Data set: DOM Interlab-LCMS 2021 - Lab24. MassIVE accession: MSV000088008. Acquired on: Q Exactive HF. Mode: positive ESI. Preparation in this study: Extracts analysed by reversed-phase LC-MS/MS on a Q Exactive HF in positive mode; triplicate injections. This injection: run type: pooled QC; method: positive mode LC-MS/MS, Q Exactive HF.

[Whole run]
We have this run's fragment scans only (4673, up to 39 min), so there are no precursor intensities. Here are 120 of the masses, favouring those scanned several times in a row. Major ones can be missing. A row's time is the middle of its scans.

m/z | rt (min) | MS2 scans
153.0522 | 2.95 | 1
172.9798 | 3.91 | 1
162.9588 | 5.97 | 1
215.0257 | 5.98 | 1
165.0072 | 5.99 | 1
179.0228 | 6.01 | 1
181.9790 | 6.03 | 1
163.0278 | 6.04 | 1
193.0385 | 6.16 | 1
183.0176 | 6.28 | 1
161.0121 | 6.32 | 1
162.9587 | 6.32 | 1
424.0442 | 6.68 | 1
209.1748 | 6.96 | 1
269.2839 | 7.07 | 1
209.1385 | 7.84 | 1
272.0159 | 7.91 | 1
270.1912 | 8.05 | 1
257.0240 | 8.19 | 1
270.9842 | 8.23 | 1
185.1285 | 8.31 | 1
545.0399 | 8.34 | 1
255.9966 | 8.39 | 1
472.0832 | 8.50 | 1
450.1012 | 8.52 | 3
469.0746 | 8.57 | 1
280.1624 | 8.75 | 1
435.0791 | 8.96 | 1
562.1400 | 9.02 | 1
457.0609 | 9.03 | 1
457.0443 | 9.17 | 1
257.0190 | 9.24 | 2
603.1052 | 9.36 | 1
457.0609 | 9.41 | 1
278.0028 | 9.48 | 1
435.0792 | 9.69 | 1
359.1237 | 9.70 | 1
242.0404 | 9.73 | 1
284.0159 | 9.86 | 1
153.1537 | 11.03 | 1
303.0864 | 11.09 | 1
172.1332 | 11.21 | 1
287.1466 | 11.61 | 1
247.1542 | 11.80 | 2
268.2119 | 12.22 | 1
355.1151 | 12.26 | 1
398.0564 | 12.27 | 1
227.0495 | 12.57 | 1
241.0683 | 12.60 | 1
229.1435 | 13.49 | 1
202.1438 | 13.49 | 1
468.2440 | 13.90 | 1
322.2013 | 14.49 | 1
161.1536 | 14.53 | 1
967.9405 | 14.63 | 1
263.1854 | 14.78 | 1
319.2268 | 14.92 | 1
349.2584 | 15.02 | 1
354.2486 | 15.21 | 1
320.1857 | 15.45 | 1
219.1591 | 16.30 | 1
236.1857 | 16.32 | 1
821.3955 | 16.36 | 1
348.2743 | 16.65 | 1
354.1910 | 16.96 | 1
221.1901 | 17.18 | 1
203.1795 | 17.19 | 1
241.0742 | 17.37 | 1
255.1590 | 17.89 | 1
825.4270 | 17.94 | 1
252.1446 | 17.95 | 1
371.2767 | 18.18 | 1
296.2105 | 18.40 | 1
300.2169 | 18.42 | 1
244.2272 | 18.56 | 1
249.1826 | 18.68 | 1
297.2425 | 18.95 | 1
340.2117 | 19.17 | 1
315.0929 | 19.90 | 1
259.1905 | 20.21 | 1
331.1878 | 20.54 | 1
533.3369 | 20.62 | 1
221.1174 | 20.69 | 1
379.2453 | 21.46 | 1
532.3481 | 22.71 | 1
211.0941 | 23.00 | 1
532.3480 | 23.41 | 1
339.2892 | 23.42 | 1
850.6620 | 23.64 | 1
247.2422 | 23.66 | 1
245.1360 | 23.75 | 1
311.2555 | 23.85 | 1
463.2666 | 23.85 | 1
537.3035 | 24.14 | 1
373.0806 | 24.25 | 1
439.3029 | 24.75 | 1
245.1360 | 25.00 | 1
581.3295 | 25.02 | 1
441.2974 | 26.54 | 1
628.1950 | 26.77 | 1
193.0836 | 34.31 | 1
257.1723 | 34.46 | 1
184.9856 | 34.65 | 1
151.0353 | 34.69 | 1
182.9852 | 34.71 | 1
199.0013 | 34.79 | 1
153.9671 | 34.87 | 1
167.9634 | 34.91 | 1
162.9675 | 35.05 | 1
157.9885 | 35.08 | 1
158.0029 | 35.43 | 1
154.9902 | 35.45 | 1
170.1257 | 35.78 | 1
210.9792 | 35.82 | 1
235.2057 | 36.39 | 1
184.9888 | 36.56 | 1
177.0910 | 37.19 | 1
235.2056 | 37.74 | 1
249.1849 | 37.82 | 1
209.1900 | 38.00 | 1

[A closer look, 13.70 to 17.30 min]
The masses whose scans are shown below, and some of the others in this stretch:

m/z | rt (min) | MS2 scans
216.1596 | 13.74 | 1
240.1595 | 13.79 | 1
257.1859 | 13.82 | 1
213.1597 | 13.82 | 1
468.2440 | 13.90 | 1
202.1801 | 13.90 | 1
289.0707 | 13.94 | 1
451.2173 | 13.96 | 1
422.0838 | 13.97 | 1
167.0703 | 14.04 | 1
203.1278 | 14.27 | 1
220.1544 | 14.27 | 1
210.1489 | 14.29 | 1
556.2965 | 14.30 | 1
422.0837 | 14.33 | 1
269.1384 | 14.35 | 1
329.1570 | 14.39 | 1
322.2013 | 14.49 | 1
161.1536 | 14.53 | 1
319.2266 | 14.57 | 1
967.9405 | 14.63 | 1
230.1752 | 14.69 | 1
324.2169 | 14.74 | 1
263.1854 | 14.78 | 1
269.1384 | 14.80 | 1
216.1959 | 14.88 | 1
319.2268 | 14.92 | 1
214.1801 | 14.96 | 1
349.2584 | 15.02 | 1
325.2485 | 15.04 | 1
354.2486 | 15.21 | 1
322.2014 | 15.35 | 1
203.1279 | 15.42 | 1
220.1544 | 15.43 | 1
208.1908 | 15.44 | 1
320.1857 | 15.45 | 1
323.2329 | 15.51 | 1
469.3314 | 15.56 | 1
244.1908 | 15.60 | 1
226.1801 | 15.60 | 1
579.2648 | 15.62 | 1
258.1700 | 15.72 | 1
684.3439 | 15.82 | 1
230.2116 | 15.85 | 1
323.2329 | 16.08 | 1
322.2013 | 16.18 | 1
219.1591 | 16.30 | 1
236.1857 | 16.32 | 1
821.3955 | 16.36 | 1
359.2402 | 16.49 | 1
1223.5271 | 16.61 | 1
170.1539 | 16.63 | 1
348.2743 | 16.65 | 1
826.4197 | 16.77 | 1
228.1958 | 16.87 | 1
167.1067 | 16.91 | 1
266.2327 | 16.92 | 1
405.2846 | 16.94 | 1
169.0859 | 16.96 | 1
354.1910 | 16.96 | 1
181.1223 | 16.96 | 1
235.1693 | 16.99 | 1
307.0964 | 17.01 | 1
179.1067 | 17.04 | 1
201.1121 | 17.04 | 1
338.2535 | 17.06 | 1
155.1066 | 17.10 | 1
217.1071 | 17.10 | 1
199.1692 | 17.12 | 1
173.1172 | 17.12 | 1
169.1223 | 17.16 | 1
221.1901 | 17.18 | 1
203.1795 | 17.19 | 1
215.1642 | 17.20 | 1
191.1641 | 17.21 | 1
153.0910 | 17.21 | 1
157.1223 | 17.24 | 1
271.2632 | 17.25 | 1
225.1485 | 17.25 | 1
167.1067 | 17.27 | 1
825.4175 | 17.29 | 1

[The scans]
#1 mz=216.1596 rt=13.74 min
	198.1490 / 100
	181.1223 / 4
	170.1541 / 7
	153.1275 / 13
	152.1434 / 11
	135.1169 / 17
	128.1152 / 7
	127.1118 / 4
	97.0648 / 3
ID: Likely formula C11H21NO3 ([M+H]+, ion C11H22NO3+). Confidence 0.97.
Fragment ions:
  m/z 135.1169 C10H15+
  m/z 152.1434 C10H18N+ (loss of CH2O2 + H2O)
  m/z 153.1275 C10H17O+ (loss of CH5NO2)
  m/z 170.1541 C10H20NO+ (loss of CH2O2)
  m/z 198.1490 C11H20NO2+ (loss of H2O)
Ranked candidates for C11H21NO3 [M+H]+:
  11-amino-11-oxoundecanoic acid, NC(=O)CCCCCCCCCC(=O)O (in silico): 0.19
  11-amino-2-oxoundecanoic acid, NCCCCCCCCCC(=O)C(=O)O: 0.03
  not listed: 0.78

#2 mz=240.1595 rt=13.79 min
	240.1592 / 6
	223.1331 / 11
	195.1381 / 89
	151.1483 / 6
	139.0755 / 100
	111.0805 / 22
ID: Ion formula C13H22NO3+; adduct and structure open. Confidence 0.99.
Fragment ions:
  m/z 111.0805 C7H11O+ (loss of C6H11NO2)
  m/z 139.0755 C8H11O2+ (loss of C5H11NO)
  m/z 151.1483 C11H19+ (loss of C2H3NO3)
  m/z 195.1381 C12H19O2+ (loss of CH3NO)
  m/z 223.1331 C13H19O3+ (loss of NH3)
  m/z 240.1592 precursor

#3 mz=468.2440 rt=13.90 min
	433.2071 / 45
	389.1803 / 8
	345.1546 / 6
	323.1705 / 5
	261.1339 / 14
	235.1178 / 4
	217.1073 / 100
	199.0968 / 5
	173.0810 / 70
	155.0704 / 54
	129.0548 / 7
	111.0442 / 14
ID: Likely formula C20H34O11 ([M+NH4]+, ion C20H38NO11+). Confidence 0.96. Class: Carboxylic acids and derivatives.
Fragment ions:
  m/z 111.0442 C6H7O2+
  m/z 129.0548 C6H9O3+
  m/z 155.0704 C8H11O3+
  m/z 173.0810 C8H13O4+
  m/z 199.0968 C10H15O4+
  m/z 217.1073 C10H17O5+
  m/z 261.1339 C12H21O6+
  m/z 323.1705 C14H27O8+ (loss of C6H11NO3)
  m/z 389.1803 C18H29O9+
  m/z 433.2071 C20H33O10+ (loss of H2O + NH3)
Ranked candidates for C20H34O11 [M+NH4]+:
  O=C(O)CCCCC(=O)OCCOCCOCCOCCOC(=O)CCCCC(=O)O: 0.07
  O=C(CCCCC(=O)OCCOCCOC(=O)CCCCC(=O)OCCO)OCCO (in silico): 0.05
  not listed: 0.88

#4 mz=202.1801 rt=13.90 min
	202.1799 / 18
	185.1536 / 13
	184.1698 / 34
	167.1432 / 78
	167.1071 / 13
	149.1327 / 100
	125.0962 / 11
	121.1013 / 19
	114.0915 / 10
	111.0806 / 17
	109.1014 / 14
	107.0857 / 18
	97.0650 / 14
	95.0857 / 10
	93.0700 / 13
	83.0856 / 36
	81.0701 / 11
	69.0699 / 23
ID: Ion formula C11H24NO2+; adduct and structure open. Confidence 1.00.
Fragment ions:
  m/z 69.0699 C5H9+ (loss of C6H15NO2)
  m/z 81.0701 C6H9+
  m/z 83.0856 C6H11+ (loss of C5H13NO2)
  m/z 93.0700 C7H9+
  m/z 95.0857 C7H11+
  m/z 97.0650 C6H9O+
  m/z 107.0857 C8H11+
  m/z 109.1014 C8H13+
  m/z 111.0806 C7H11O+
  m/z 114.0915 C6H12NO+ (loss of C5H12O)
  m/z 121.1013 C9H13+
  m/z 125.0962 C8H13O+
  m/z 149.1327 C11H17+ (loss of 2 H2O + NH3)
  m/z 167.1432 C11H19O+ (loss of H2O + NH3)
  m/z 184.1698 C11H22NO+ (loss of H2O)
  m/z 185.1536 C11H21O2+ (loss of NH3)
  m/z 202.1799 precursor

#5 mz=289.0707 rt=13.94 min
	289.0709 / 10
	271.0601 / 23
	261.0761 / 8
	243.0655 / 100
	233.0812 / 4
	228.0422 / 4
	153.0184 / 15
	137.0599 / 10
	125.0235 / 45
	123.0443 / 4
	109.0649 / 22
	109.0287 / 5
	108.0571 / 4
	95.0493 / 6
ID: Likely formula C15H12O6 ([M+H]+, ion C15H13O6+). Confidence 0.87.
Fragment ions:
  m/z 95.0493 C6H7O+ (loss of C9H6O5)
  m/z 109.0287 C6H5O2+ (loss of C9H8O4)
  m/z 109.0649 C7H9O+ (loss of C8H4O5)
  m/z 125.0235 C6H5O3+ (loss of C9H8O3)
  m/z 137.0599 C8H9O2+ (loss of C7H4O4)
  m/z 153.0184 C7H5O4+ (loss of C8H8O2)
  m/z 233.0812 C13H13O4+ (loss of C2O2)
  m/z 243.0655 C14H11O4+ (loss of CH2O2)
  m/z 261.0761 C14H13O5+ (loss of CO)
  m/z 271.0601 C15H11O5+ (loss of H2O)
  m/z 289.0709 precursor

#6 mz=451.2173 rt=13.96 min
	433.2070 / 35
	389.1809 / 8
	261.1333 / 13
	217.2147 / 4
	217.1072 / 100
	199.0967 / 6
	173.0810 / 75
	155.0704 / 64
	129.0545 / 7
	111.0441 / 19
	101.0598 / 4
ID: Appears at about the same time as scan 3, and the two masses fit one molecule, C20H34O11, as [M+NH4]+ there and [M+H]+ here. The ion is then C20H35O11+.
Fragment ions:
  m/z 101.0598 C5H9O2+
  m/z 111.0441 C6H7O2+
  m/z 129.0545 C6H9O3+
  m/z 155.0704 C8H11O3+
  m/z 173.0810 C8H13O4+
  m/z 199.0967 C10H15O4+
  m/z 217.1072 C10H17O5+
  m/z 261.1333 C12H21O6+ (loss of C8H14O5)
  m/z 389.1809 C18H29O9+ (loss of C2H6O2)
  m/z 433.2070 C20H33O10+ (loss of H2O)
Ranked candidates for C20H34O11 [M+H]+:
  O=C(O)CCCCC(=O)OCCOCCOC(=O)CCCCC(=O)OCCOCCO (in silico): 0.08
  O=C(CCCCC(=O)OCCOCCOC(=O)CCCCC(=O)OCCO)OCCO (in silico): 0.06
  not listed: 0.86

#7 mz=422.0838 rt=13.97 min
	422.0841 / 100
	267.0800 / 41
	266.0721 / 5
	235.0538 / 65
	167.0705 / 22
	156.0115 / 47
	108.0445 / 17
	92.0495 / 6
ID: Likely formula C18H19N3O5S2 ([M+H]+, ion C18H20N3O5S2+). Confidence 0.77. Class: Benzene and substituted derivatives.
Fragment ions:
  m/z 92.0495 C6H6N+
  m/z 108.0445 C6H6NO+
  m/z 156.0115 C6H6NO2S+
  m/z 167.0705 C9H11O3+
  m/z 235.0538 C11H11N2O2S+ (loss of C7H9NO3S)
  m/z 267.0800 C12H15N2O3S+ (loss of C6H5NO2S)
  m/z 422.0841 precursor

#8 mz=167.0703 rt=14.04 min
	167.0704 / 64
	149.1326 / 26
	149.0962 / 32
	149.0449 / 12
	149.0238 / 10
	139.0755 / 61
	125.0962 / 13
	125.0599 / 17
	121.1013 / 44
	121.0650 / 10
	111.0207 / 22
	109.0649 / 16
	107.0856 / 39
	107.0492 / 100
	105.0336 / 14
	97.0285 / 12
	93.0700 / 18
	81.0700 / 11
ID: Ion formula C9H11O3+; adduct and structure open. Confidence 1.00.
Fragment ions:
  m/z 81.0700 C6H9+ (loss of C3H2O3)
  m/z 93.0700 C7H9+ (loss of C2H2O3)
  m/z 97.0285 C5H5O2+ (loss of C4H6O)
  m/z 105.0336 C7H5O+ (loss of C2H6O2)
  m/z 107.0492 C7H7O+ (loss of C2H4O2)
  m/z 109.0649 C7H9O+ (loss of C2H2O2)
  m/z 121.0650 C8H9O+ (loss of CH2O2)
  m/z 125.0599 C7H9O2+ (loss of C2H2O)
  m/z 139.0755 C8H11O2+ (loss of CO)
  m/z 167.0704 precursor

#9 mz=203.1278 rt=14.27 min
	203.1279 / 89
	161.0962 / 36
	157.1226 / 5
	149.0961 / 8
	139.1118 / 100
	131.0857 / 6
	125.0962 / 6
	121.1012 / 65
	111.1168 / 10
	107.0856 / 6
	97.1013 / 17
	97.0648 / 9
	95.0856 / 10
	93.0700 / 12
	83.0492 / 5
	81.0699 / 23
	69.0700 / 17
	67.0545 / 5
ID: Ion formula C10H19O4+; adduct and structure open. Confidence 1.00. Class: Fatty Acyls.
Fragment ions:
  m/z 67.0545 C5H7+ (loss of C5H12O4)
  m/z 69.0700 C5H9+ (loss of C5H10O4)
  m/z 81.0699 C6H9+ (loss of C4H10O4)
  m/z 83.0492 C5H7O+ (loss of C5H12O3)
  m/z 93.0700 C7H9+
  m/z 95.0856 C7H11+ (loss of C3H8O4)
  m/z 97.0648 C6H9O+ (loss of C4H10O3)
  m/z 97.1013 C7H13+ (loss of C3H6O4)
  m/z 107.0856 C8H11+
  m/z 111.1168 C8H15+ (loss of C2H4O4)
  m/z 121.1012 C9H13+
  m/z 125.0962 C8H13O+ (loss of C2H6O3)
  m/z 131.0857 C10H11+
  m/z 139.1118 C9H15O+ (loss of CH2O2 + H2O)
  m/z 149.0961 C10H13O+ (loss of 3 H2O)
  m/z 157.1226 C9H17O2+ (loss of CH2O2)
  m/z 203.1279 precursor

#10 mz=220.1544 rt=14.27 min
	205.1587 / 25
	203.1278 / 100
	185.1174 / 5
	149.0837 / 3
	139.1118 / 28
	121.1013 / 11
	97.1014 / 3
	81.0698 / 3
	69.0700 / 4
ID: [M+NH4]+ of C10H18O4; best candidate, uncertain: Sebacic acid, O=C(O)CCCCCCCCC(=O)O. Confidence 0.51. Class: Fatty Acyls.
Fragment ions:
  m/z 69.0700 C5H9+ (loss of C5H13NO4)
  m/z 121.1013 C9H13+
  m/z 139.1118 C9H15O+
  m/z 185.1174 C10H17O3+ (loss of H2O + NH3)
  m/z 203.1278 C10H19O4+ (loss of NH3)
Ranked candidates for C10H18O4 [M+NH4]+:
  Sebacic acid, O=C(O)CCCCCCCCC(=O)O: 0.51
  not listed: 0.49

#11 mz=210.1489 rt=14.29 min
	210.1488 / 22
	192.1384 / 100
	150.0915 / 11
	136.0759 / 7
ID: Likely formula C12H19NO2 ([M+H]+, ion C12H20NO2+). Confidence 0.93.
Fragment ions:
  m/z 136.0759 C8H10NO+ (loss of C4H10O)
  m/z 150.0915 C9H12NO+ (loss of C3H8O)
  m/z 192.1384 C12H18NO+ (loss of H2O)
  m/z 210.1488 precursor

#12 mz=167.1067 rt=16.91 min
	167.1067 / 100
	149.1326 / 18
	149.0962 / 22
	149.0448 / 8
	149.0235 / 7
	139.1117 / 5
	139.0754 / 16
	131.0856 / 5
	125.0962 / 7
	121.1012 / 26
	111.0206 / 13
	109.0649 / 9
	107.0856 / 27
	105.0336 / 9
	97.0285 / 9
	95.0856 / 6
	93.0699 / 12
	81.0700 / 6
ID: Ion formula C10H15O2+; adduct and structure open. Possibly formed in the source. Confidence 1.00.
Fragment ions:
  m/z 81.0700 C6H9+ (loss of C4H6O2)
  m/z 93.0699 C7H9+ (loss of C3H6O2)
  m/z 95.0856 C7H11+ (loss of C3H4O2)
  m/z 97.0285 C5H5O2+ (loss of C5H10)
  m/z 105.0336 C7H5O+
  m/z 107.0856 C8H11+ (loss of C2H4O2)
  m/z 109.0649 C7H9O+ (loss of C3H6O)
  m/z 121.1012 C9H13+ (loss of CH2O2)
  m/z 125.0962 C8H13O+ (loss of C2H2O)
  m/z 131.0856 C10H11+ (loss of 2 H2O)
  m/z 139.0754 C8H11O2+ (loss of C2H4)
  m/z 139.1117 C9H15O+ (loss of CO)
  m/z 149.0962 C10H13O+ (loss of H2O)
  m/z 167.1067 precursor

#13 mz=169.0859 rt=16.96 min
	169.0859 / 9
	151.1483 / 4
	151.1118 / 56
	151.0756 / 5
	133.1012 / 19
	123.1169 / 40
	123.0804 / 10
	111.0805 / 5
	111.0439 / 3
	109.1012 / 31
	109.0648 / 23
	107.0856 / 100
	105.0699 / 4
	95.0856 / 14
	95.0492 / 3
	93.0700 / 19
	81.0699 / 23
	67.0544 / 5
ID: Likely formula C9H12O3 ([M+H]+, ion C9H13O3+). Confidence 0.92.
Fragment ions:
  m/z 67.0544 C5H7+ (loss of C4H6O3)
  m/z 81.0699 C6H9+ (loss of C3H4O3)
  m/z 93.0700 C7H9+ (loss of C2H4O3)
  m/z 95.0856 C7H11+ (loss of C2H2O3)
  m/z 105.0699 C8H9+ (loss of CH2O2 + H2O)
  m/z 107.0856 C8H11+ (loss of CH2O3)
  m/z 109.0648 C7H9O+ (loss of C2H4O2)
  m/z 111.0805 C7H11O+ (loss of C2H2O2)
  m/z 123.0804 C8H11O+ (loss of CH2O2)
  m/z 151.0756 C9H11O2+ (loss of H2O)
  m/z 169.0859 precursor

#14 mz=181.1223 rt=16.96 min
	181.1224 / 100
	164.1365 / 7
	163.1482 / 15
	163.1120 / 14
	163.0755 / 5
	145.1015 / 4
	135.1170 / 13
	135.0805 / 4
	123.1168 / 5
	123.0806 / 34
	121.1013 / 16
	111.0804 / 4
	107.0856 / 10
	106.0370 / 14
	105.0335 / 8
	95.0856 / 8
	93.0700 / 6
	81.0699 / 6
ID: Ion formula C11H17O2+; adduct and structure open. Confidence 1.00.
Fragment ions:
  m/z 81.0699 C6H9+ (loss of C5H8O2)
  m/z 93.0700 C7H9+ (loss of C4H8O2)
  m/z 95.0856 C7H11+ (loss of C4H6O2)
  m/z 107.0856 C8H11+ (loss of C3H6O2)
  m/z 111.0804 C7H11O+ (loss of C4H6O)
  m/z 121.1013 C9H13+ (loss of C2H4O2)
  m/z 123.0806 C8H11O+ (loss of C3H6O)
  m/z 123.1168 C9H15+ (loss of C2H2O2)
  m/z 135.0805 C9H11O+ (loss of C2H6O)
  m/z 135.1170 C10H15+ (loss of CH2O2)
  m/z 145.1015 C11H13+ (loss of 2 H2O)
  m/z 163.1120 C11H15O+ (loss of H2O)
  m/z 181.1224 precursor
Ranked candidates for C11H16O2 [M+H]+:
  Dihydroactinidiolide, CC1(C)CCCC2(C)OC(=O)C=C12: 0.09
  CC1=C(C)C2(C)CC(=O)OC2(C)C1: 0.04
  not listed: 0.87

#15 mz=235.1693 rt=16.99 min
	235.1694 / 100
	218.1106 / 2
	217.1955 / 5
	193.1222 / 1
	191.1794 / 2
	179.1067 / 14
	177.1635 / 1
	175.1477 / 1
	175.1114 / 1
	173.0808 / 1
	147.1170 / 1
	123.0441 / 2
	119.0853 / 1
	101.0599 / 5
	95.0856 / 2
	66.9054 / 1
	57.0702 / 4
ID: Likely formula C15H22O2 ([M+H]+, ion C15H23O2+). Confidence 0.97.
Fragment ions:
  m/z 57.0702 C4H9+ (loss of C11H14O2)
  m/z 95.0856 C7H11+ (loss of C8H12O2)
  m/z 101.0599 C5H9O2+ (loss of C10H14)
  m/z 119.0853 C9H11+ (loss of C6H12O2)
  m/z 123.0441 C7H7O2+ (loss of C8H16)
  m/z 147.1170 C11H15+ (loss of C4H8O2)
  m/z 175.1114 C12H15O+ (loss of C3H8O)
  m/z 175.1477 C13H19+ (loss of C2H4O2)
  m/z 177.1635 C13H21+ (loss of C2H2O2)
  m/z 179.1067 C11H15O2+ (loss of C4H8)
  m/z 191.1794 C14H23+ (loss of CO2)
  m/z 193.1222 C12H17O2+ (loss of C3H6)
  m/z 235.1694 precursor

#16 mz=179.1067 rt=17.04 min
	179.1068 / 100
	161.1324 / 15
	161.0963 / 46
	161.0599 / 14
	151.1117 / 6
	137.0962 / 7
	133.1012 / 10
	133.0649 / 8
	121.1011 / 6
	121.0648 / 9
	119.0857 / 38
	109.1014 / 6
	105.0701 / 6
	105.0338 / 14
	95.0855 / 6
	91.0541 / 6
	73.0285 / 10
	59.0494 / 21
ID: Ion formula C11H15O2+; adduct and structure open. Confidence 1.00.
Fragment ions:
  m/z 59.0494 C3H7O+ (loss of C8H8O)
  m/z 73.0285 C3H5O2+ (loss of C8H10)
  m/z 91.0541 C7H7+ (loss of C4H8O2)
  m/z 95.0855 C7H11+ (loss of C4H4O2)
  m/z 105.0338 C7H5O+ (loss of C4H10O)
  m/z 105.0701 C8H9+ (loss of C3H6O2)
  m/z 109.1014 C8H13+ (loss of C3H2O2)
  m/z 119.0857 C9H11+ (loss of C2H4O2)
  m/z 121.0648 C8H9O+ (loss of C3H6O)
  m/z 121.1011 C9H13+ (loss of C2H2O2)
  m/z 133.0649 C9H9O+ (loss of C2H6O)
  m/z 133.1012 C10H13+ (loss of CH2O2)
  m/z 137.0962 C9H13O+ (loss of C2H2O)
  m/z 151.1117 C10H15O+ (loss of CO)
  m/z 161.0963 C11H13O+ (loss of H2O)
  m/z 179.1068 precursor

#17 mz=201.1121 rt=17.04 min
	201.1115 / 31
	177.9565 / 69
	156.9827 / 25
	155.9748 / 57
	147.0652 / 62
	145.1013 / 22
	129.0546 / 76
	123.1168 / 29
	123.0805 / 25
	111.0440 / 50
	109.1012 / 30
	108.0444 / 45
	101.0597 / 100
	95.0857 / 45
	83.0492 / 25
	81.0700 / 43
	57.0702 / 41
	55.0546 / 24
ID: Ion formula C10H17O4+; adduct and structure open. Confidence 0.98.
Fragment ions:
  m/z 55.0546 C4H7+ (loss of C6H10O4)
  m/z 57.0702 C4H9+ (loss of C6H8O4)
  m/z 81.0700 C6H9+ (loss of C4H8O4)
  m/z 83.0492 C5H7O+ (loss of C5H10O3)
  m/z 95.0857 C7H11+ (loss of C3H6O4)
  m/z 101.0597 C5H9O2+ (loss of C5H8O2)
  m/z 109.1012 C8H13+ (loss of C2H4O4)
  m/z 111.0440 C6H7O2+ (loss of C4H10O2)
  m/z 123.0805 C8H11O+ (loss of C2H6O3)
  m/z 123.1168 C9H15+ (loss of CH2O4)
  m/z 129.0546 C6H9O3+ (loss of C4H8O)
  m/z 147.0652 C6H11O4+ (loss of C4H6)
  m/z 201.1115 precursor

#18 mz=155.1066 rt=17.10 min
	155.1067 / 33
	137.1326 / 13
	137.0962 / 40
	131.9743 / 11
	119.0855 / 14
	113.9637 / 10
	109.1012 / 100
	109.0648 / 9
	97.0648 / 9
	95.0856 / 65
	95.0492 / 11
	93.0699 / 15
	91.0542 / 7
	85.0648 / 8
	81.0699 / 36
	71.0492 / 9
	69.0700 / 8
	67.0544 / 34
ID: Ion formula C9H15O2+; adduct and structure open. Confidence 1.00.
Fragment ions:
  m/z 67.0544 C5H7+ (loss of C4H8O2)
  m/z 69.0700 C5H9+ (loss of C4H6O2)
  m/z 71.0492 C4H7O+ (loss of C5H8O)
  m/z 81.0699 C6H9+ (loss of C3H6O2)
  m/z 85.0648 C5H9O+ (loss of C4H6O)
  m/z 91.0542 C7H7+
  m/z 93.0699 C7H9+ (loss of C2H6O2)
  m/z 95.0492 C6H7O+ (loss of C3H8O)
  m/z 95.0856 C7H11+ (loss of C2H4O2)
  m/z 97.0648 C6H9O+ (loss of C3H6O)
  m/z 109.0648 C7H9O+ (loss of C2H6O)
  m/z 109.1012 C8H13+ (loss of CH2O2)
  m/z 119.0855 C9H11+ (loss of 2 H2O)
  m/z 137.0962 C9H13O+ (loss of H2O)
  m/z 155.1067 precursor

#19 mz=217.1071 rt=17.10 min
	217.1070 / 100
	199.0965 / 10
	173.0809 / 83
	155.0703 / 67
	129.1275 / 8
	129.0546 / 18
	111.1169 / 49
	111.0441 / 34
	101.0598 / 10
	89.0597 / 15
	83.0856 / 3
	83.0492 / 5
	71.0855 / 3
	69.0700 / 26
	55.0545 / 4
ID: Ion formula probably C10H17O5+. Confidence 0.82.
Fragment ions:
  m/z 55.0545 C4H7+ (loss of C6H10O5)
  m/z 69.0700 C5H9+ (loss of C5H8O5)
  m/z 83.0492 C5H7O+ (loss of C5H10O4)
  m/z 89.0597 C4H9O2+ (loss of C6H8O3)
  m/z 101.0598 C5H9O2+ (loss of C5H8O3)
  m/z 111.0441 C6H7O2+ (loss of C4H10O3)
  m/z 111.1169 C8H15+ (loss of C2H2O5)
  m/z 129.0546 C6H9O3+ (loss of C4H8O2)
  m/z 129.1275 C8H17O+ (loss of C2O4)
  m/z 155.0703 C8H11O3+ (loss of C2H6O2)
  m/z 173.0809 C8H13O4+ (loss of C2H4O)
  m/z 199.0965 C10H15O4+ (loss of H2O)
  m/z 217.1070 precursor

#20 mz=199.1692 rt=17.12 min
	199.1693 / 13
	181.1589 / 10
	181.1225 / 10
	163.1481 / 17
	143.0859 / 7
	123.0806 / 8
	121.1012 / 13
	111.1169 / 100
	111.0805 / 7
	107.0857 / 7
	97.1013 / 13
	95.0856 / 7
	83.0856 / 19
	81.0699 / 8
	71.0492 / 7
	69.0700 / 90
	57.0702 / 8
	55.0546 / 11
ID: Ion formula C12H23O2+; adduct and structure open. Confidence 1.00.
Fragment ions:
  m/z 55.0546 C4H7+ (loss of C8H16O2)
  m/z 57.0702 C4H9+ (loss of C8H14O2)
  m/z 69.0700 C5H9+ (loss of C7H14O2)
  m/z 71.0492 C4H7O+ (loss of C8H16O)
  m/z 81.0699 C6H9+ (loss of C6H14O2)
  m/z 83.0856 C6H11+ (loss of C6H12O2)
  m/z 95.0856 C7H11+ (loss of C5H12O2)
  m/z 97.1013 C7H13+ (loss of C5H10O2)
  m/z 107.0857 C8H11+
  m/z 111.0805 C7H11O+ (loss of C5H12O)
  m/z 111.1169 C8H15+ (loss of C4H8O2)
  m/z 121.1012 C9H13+
  m/z 163.1481 C12H19+ (loss of 2 H2O)
  m/z 181.1589 C12H21O+ (loss of H2O)
  m/z 199.1693 precursor

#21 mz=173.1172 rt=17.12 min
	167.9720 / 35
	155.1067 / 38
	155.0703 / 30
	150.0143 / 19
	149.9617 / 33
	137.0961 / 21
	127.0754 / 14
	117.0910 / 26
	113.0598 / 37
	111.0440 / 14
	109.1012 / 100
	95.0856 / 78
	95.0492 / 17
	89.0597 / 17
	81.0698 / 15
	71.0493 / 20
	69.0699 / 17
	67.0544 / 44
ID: Ion formula C9H17O3+; adduct and structure open. Confidence 0.99.
Fragment ions:
  m/z 67.0544 C5H7+ (loss of C4H10O3)
  m/z 69.0699 C5H9+ (loss of C4H8O3)
  m/z 71.0493 C4H7O+ (loss of C5H10O2)
  m/z 81.0698 C6H9+ (loss of C3H8O3)
  m/z 89.0597 C4H9O2+ (loss of C5H8O)
  m/z 95.0492 C6H7O+
  m/z 95.0856 C7H11+ (loss of C2H6O3)
  m/z 109.1012 C8H13+ (loss of CH2O2 + H2O)
  m/z 111.0440 C6H7O2+
  m/z 113.0598 C6H9O2+ (loss of C3H8O)
  m/z 117.0910 C6H13O2+ (loss of C3H4O)
  m/z 127.0754 C7H11O2+ (loss of C2H6O)
  m/z 137.0961 C9H13O+ (loss of 2 H2O)
  m/z 155.1067 C9H15O2+ (loss of H2O)

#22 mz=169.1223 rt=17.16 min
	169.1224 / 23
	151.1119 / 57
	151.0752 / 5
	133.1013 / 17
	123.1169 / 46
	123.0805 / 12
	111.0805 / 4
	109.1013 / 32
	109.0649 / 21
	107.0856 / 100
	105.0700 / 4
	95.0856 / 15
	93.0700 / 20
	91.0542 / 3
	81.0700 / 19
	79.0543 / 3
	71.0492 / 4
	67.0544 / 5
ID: Likely formula C10H16O2 ([M+H]+, ion C10H17O2+). Confidence 0.97.
Fragment ions:
  m/z 67.0544 C5H7+ (loss of C5H10O2)
  m/z 71.0492 C4H7O+ (loss of C6H10O)
  m/z 81.0700 C6H9+ (loss of C4H8O2)
  m/z 93.0700 C7H9+ (loss of C3H8O2)
  m/z 95.0856 C7H11+ (loss of C3H6O2)
  m/z 105.0700 C8H9+
  m/z 107.0856 C8H11+ (loss of C2H6O2)
  m/z 109.0649 C7H9O+ (loss of C3H8O)
  m/z 109.1013 C8H13+ (loss of C2H4O2)
  m/z 111.0805 C7H11O+ (loss of C3H6O)
  m/z 123.0805 C8H11O+ (loss of C2H6O)
  m/z 123.1169 C9H15+ (loss of CH2O2)
  m/z 133.1013 C10H13+ (loss of 2 H2O)
  m/z 151.1119 C10H15O+ (loss of H2O)
  m/z 169.1224 precursor

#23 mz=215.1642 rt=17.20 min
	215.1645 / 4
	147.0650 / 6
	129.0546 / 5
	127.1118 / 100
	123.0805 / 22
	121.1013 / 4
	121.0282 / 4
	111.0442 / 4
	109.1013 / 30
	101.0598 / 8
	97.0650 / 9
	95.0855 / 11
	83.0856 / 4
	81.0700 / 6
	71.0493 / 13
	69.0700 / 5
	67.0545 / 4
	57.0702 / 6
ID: Ion formula C12H23O3+; adduct and structure open. Confidence 0.99.
Fragment ions:
  m/z 57.0702 C4H9+ (loss of C8H14O3)
  m/z 69.0700 C5H9+ (loss of C7H14O3)
  m/z 71.0493 C4H7O+ (loss of C8H16O2)
  m/z 81.0700 C6H9+ (loss of C6H14O3)
  m/z 83.0856 C6H11+ (loss of C6H12O3)
  m/z 95.0855 C7H11+ (loss of C5H12O3)
  m/z 97.0650 C6H9O+ (loss of C6H14O2)
  m/z 101.0598 C5H9O2+ (loss of C7H14O)
  m/z 109.1013 C8H13+ (loss of C4H10O3)
  m/z 121.1013 C9H13+
  m/z 127.1118 C8H15O+ (loss of C4H8O2)
  m/z 129.0546 C6H9O3+ (loss of C6H14)
  m/z 215.1645 precursor

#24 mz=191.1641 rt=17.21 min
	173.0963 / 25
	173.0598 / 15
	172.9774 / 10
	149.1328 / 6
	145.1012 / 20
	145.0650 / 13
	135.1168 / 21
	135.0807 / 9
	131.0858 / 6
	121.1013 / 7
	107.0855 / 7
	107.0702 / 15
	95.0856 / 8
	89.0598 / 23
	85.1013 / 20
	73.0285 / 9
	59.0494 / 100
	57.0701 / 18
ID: Likely formula C10H22O3 ([M+H]+, ion C10H23O3+). Confidence 0.95. Class: Organooxygen compounds.
Fragment ions:
  m/z 57.0701 C4H9+ (loss of C6H14O3)
  m/z 59.0494 C3H7O+ (loss of C7H16O2)
  m/z 73.0285 C3H5O2+
  m/z 85.1013 C6H13+ (loss of C4H10O3)
  m/z 89.0598 C4H9O2+ (loss of C6H14O)
  m/z 95.0856 C7H11+
  m/z 107.0702 C4H11O3+ (loss of C6H12)
  m/z 107.0855 C8H11+
  m/z 121.1013 C9H13+

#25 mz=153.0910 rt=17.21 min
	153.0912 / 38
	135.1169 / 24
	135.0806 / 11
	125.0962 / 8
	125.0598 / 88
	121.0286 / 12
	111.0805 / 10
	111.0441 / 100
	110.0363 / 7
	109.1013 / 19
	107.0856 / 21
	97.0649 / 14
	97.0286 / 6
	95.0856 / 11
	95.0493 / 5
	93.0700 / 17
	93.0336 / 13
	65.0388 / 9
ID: Ion formula C9H13O2+; adduct and structure open. Confidence 1.00.
Fragment ions:
  m/z 65.0388 C5H5+ (loss of C4H8O2)
  m/z 93.0336 C6H5O+ (loss of C3H8O)
  m/z 93.0700 C7H9+ (loss of C2H4O2)
  m/z 95.0493 C6H7O+ (loss of C3H6O)
  m/z 95.0856 C7H11+ (loss of C2H2O2)
  m/z 97.0286 C5H5O2+ (loss of C4H8)
  m/z 97.0649 C6H9O+ (loss of C3H4O)
  m/z 107.0856 C8H11+ (loss of CH2O2)
  m/z 109.1013 C8H13+ (loss of CO2)
  m/z 111.0441 C6H7O2+ (loss of C3H6)
  m/z 111.0805 C7H11O+ (loss of C2H2O)
  m/z 125.0598 C7H9O2+ (loss of C2H4)
  m/z 125.0962 C8H13O+ (loss of CO)
  m/z 135.0806 C9H11O+ (loss of H2O)
  m/z 153.0912 precursor

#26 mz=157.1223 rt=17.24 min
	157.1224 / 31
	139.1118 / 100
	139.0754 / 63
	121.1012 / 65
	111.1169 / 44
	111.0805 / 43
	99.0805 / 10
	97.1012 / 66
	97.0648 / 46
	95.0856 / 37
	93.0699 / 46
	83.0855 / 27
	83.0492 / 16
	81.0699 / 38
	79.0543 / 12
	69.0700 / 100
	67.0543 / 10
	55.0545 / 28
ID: Likely formula C9H16O2 ([M+H]+, ion C9H17O2+). Confidence 0.93. Class: Lactones.
Fragment ions:
  m/z 55.0545 C4H7+ (loss of C5H10O2)
  m/z 67.0543 C5H7+ (loss of C4H10O2)
  m/z 69.0700 C5H9+ (loss of C4H8O2)
  m/z 79.0543 C6H7+
  m/z 81.0699 C6H9+ (loss of C3H8O2)
  m/z 83.0492 C5H7O+ (loss of C4H10O)
  m/z 83.0855 C6H11+ (loss of C3H6O2)
  m/z 93.0699 C7H9+
  m/z 95.0856 C7H11+ (loss of C2H6O2)
  m/z 97.0648 C6H9O+ (loss of C3H8O)
  m/z 97.1012 C7H13+ (loss of C2H4O2)
  m/z 99.0805 C6H11O+ (loss of C3H6O)
  m/z 111.0805 C7H11O+ (loss of C2H6O)
  m/z 111.1169 C8H15+ (loss of CH2O2)
  m/z 121.1012 C9H13+ (loss of 2 H2O)
  m/z 139.1118 C9H15O+ (loss of H2O)
  m/z 157.1224 precursor
Ranked candidates for C9H16O2 [M+H]+:
  Delta-nonalactone, CCCCC1CCCC(=O)O1: 0.10
  Allyl hexanoate, C=CCOC(=O)CCCCC: 0.08
  Hept-trans-2-en-1-yl acetate, CCCCC=CCOC(C)=O: 0.06
  8-ethyloxocan-2-one, CCC1CCCCCC(=O)O1: 0.06
  -Nonanolactone, CCCCCC1CCC(=O)O1: 0.05
  not listed: 0.65

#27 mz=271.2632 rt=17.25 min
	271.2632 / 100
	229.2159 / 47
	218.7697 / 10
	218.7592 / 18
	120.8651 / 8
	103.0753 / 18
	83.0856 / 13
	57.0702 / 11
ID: Likely formula C17H34O2 ([M+H]+, ion C17H35O2+). Confidence 0.96. Class: Fatty Acyls.
Fragment ions:
  m/z 57.0702 C4H9+
  m/z 83.0856 C6H11+ (loss of C11H24O2)
  m/z 103.0753 C5H11O2+ (loss of C12H24)
  m/z 229.2159 C14H29O2+ (loss of C3H6)
  m/z 271.2632 precursor
Ranked candidates for C17H34O2 [M+H]+:
  Isopropyl myristate, CCCCCCCCCCCCCC(=O)OC(C)C: 0.49
  dodecyl pentanoate, CCCCCCCCCCCCOC(=O)CCCC: 0.08
  Propyl tetradecanoate, CCCCCCCCCCCCCC(=O)OCCC: 0.04
  not listed: 0.39

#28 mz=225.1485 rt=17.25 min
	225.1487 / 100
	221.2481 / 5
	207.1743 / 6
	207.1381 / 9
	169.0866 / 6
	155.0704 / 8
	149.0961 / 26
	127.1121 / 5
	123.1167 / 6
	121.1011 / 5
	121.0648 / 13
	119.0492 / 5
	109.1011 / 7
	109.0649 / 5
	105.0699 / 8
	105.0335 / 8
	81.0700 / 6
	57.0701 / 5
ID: Ion formula C13H21O3+; adduct and structure open. Confidence 1.00.
Fragment ions:
  m/z 57.0701 C4H9+ (loss of C9H12O3)
  m/z 81.0700 C6H9+ (loss of C7H12O3)
  m/z 105.0335 C7H5O+
  m/z 105.0699 C8H9+ (loss of C5H12O3)
  m/z 109.0649 C7H9O+ (loss of C6H12O2)
  m/z 109.1011 C8H13+ (loss of C5H8O3)
  m/z 119.0492 C8H7O+
  m/z 121.0648 C8H9O+ (loss of C5H12O2)
  m/z 121.1011 C9H13+ (loss of C4H8O3)
  m/z 123.1167 C9H15+ (loss of C4H6O3)
  m/z 127.1121 C8H15O+ (loss of C5H6O2)
  m/z 149.0961 C10H13O+ (loss of C3H8O2)
  m/z 155.0704 C8H11O3+ (loss of C5H10)
  m/z 169.0866 C9H13O3+ (loss of C4H8)
  m/z 207.1381 C13H19O2+ (loss of H2O)
  m/z 225.1487 precursor

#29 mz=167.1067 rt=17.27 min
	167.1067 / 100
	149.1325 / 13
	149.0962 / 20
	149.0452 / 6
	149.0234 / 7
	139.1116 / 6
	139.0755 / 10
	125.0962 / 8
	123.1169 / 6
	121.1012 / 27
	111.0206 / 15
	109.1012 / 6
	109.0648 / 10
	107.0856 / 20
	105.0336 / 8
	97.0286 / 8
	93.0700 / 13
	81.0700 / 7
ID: Ion formula C10H15O2+; adduct and structure open. Possibly formed in the source. Confidence 1.00.
Fragment ions:
  m/z 81.0700 C6H9+ (loss of C4H6O2)
  m/z 93.0700 C7H9+ (loss of C3H6O2)
  m/z 97.0286 C5H5O2+ (loss of C5H10)
  m/z 105.0336 C7H5O+
  m/z 107.0856 C8H11+ (loss of C2H4O2)
  m/z 109.0648 C7H9O+ (loss of C3H6O)
  m/z 109.1012 C8H13+ (loss of C2H2O2)
  m/z 121.1012 C9H13+ (loss of CH2O2)
  m/z 123.1169 C9H15+ (loss of CO2)
  m/z 125.0962 C8H13O+ (loss of C2H2O)
  m/z 139.0755 C8H11O2+ (loss of C2H4)
  m/z 139.1116 C9H15O+ (loss of CO)
  m/z 149.0962 C10H13O+ (loss of H2O)
  m/z 167.1067 precursor

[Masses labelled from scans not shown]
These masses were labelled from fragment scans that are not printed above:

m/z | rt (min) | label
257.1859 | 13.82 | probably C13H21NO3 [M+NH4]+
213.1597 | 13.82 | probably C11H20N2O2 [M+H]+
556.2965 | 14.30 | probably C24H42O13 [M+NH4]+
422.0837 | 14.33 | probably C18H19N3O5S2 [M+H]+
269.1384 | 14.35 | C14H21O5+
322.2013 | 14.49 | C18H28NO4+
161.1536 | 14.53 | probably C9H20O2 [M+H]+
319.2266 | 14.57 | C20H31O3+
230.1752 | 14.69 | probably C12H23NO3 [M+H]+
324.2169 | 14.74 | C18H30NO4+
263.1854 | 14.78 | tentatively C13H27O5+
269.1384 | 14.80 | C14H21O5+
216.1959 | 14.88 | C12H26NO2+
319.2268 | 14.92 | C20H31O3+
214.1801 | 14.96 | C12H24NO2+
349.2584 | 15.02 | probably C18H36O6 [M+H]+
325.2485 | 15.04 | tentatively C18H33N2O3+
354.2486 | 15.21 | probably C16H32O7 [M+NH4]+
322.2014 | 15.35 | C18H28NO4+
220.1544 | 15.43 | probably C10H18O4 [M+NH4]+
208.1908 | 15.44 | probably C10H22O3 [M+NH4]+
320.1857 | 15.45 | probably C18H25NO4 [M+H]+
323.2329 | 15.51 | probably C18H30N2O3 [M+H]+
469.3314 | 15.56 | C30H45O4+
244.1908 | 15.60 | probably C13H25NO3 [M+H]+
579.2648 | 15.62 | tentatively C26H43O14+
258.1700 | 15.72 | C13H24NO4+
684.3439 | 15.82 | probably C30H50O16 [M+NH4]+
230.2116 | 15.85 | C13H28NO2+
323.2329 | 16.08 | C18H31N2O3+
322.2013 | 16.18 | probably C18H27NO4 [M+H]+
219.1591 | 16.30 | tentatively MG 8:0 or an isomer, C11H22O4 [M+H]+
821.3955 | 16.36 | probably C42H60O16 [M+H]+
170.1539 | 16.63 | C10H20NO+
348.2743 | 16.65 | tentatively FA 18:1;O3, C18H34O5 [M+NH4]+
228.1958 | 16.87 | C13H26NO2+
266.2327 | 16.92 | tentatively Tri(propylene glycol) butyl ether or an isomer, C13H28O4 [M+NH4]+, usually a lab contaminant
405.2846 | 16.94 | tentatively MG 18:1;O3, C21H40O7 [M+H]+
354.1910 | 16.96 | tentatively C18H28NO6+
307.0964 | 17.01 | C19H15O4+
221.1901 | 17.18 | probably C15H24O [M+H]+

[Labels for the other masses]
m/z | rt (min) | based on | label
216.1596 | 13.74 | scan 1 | probably C11H21NO3 [M+H]+
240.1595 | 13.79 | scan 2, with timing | probably [M+H]+ of the molecule that gives 257.1859 (C13H21NO3)
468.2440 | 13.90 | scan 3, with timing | probably [M+NH4]+ of the molecule that gives 451.2173 (C20H34O11)
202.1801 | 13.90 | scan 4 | C11H24NO2+
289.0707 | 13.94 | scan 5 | probably C15H12O6 [M+H]+
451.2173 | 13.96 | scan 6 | probably C20H34O11 [M+H]+
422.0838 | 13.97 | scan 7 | probably C18H19N3O5S2 [M+H]+
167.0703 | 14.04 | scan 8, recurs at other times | C9H11O3+ (perhaps background, or a peak's tail)
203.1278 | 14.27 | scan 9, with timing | probably [M+H]+ of the molecule that gives 220.1544 (tentatively Sebacic acid)
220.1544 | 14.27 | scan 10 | tentatively Sebacic acid, C10H18O4 [M+NH4]+
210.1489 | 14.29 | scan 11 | probably C12H19NO2 [M+H]+
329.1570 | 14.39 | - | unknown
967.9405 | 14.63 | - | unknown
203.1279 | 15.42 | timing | probably [M+H]+ of the molecule that gives 220.1544 (C10H18O4)
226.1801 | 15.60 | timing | probably [M+H-H2O]+ of the molecule that gives 244.1908 (C13H25NO3)
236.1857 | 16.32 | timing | probably [M+NH4]+ of the molecule that gives 219.1591 (tentatively MG 8:0 or an isomer)
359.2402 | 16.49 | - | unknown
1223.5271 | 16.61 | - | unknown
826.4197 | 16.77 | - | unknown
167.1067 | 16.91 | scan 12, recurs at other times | C10H15O2+ (perhaps background, or a peak's tail)
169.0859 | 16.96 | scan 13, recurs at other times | probably C9H12O3 [M+H]+ (perhaps background, or a peak's tail)
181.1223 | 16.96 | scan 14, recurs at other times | C11H17O2+ (perhaps background, or a peak's tail)
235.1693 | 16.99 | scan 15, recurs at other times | probably C15H22O2 [M+H]+ (perhaps background, or a peak's tail)
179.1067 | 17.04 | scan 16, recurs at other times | C11H15O2+ (perhaps background, or a peak's tail)
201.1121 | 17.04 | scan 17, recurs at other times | C10H17O4+ (perhaps background, or a peak's tail)
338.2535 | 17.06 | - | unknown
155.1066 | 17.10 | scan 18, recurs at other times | C9H15O2+ (perhaps background, or a peak's tail)
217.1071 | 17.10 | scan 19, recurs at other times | tentatively C10H17O5+ (perhaps background, or a peak's tail)
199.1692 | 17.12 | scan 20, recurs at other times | C12H23O2+ (perhaps background, or a peak's tail)
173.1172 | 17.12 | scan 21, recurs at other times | C9H17O3+ (perhaps background, or a peak's tail)
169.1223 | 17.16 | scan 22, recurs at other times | probably C10H16O2 [M+H]+ (perhaps background, or a peak's tail)
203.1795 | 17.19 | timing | probably [M+H-H2O]+ of the molecule that gives 221.1901 (C15H24O)
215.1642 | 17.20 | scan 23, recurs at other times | C12H23O3+ (perhaps background, or a peak's tail)
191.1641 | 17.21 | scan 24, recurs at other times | probably C10H22O3 [M+H]+ (perhaps background, or a peak's tail)
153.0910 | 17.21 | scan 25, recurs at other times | C9H13O2+ (perhaps background, or a peak's tail)
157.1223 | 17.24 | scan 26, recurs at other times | probably C9H16O2 [M+H]+ (perhaps background, or a peak's tail)
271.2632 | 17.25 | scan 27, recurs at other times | probably C17H34O2 [M+H]+ (perhaps background, or a peak's tail)
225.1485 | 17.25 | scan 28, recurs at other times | C13H21O3+ (perhaps background, or a peak's tail)
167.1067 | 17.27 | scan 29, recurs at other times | C10H15O2+ (perhaps background, or a peak's tail)
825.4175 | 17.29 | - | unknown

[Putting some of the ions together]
- At 13.82 min, 2 masses probably come from one molecule, C13H21NO3: 257.1859 [M+NH4]+ and 240.1595 [M+H]+.
- At 13.96 min, 2 masses probably come from one molecule, C20H34O11: 451.2173 [M+H]+ and 468.2440 [M+NH4]+.
- At 14.27 min, 2 masses probably come from one molecule, tentatively Sebacic acid (C10H18O4): 220.1544 [M+NH4]+ and 203.1278 [M+H]+.
- At 15.43 min, 2 masses probably come from one molecule, C10H18O4: 220.1544 [M+NH4]+ and 203.1279 [M+H]+.
- At 15.60 min, 2 masses probably come from one molecule, C13H25NO3: 244.1908 [M+H]+ and 226.1801 [M+H-H2O]+.
- At 16.30 min, 2 masses probably come from one molecule, tentatively MG 8:0 or an isomer (C11H22O4): 219.1591 [M+H]+ and 236.1857 [M+NH4]+.
- At 17.18 min, 2 masses probably come from one molecule, C15H24O: 221.1901 [M+H]+ and 203.1795 [M+H-H2O]+.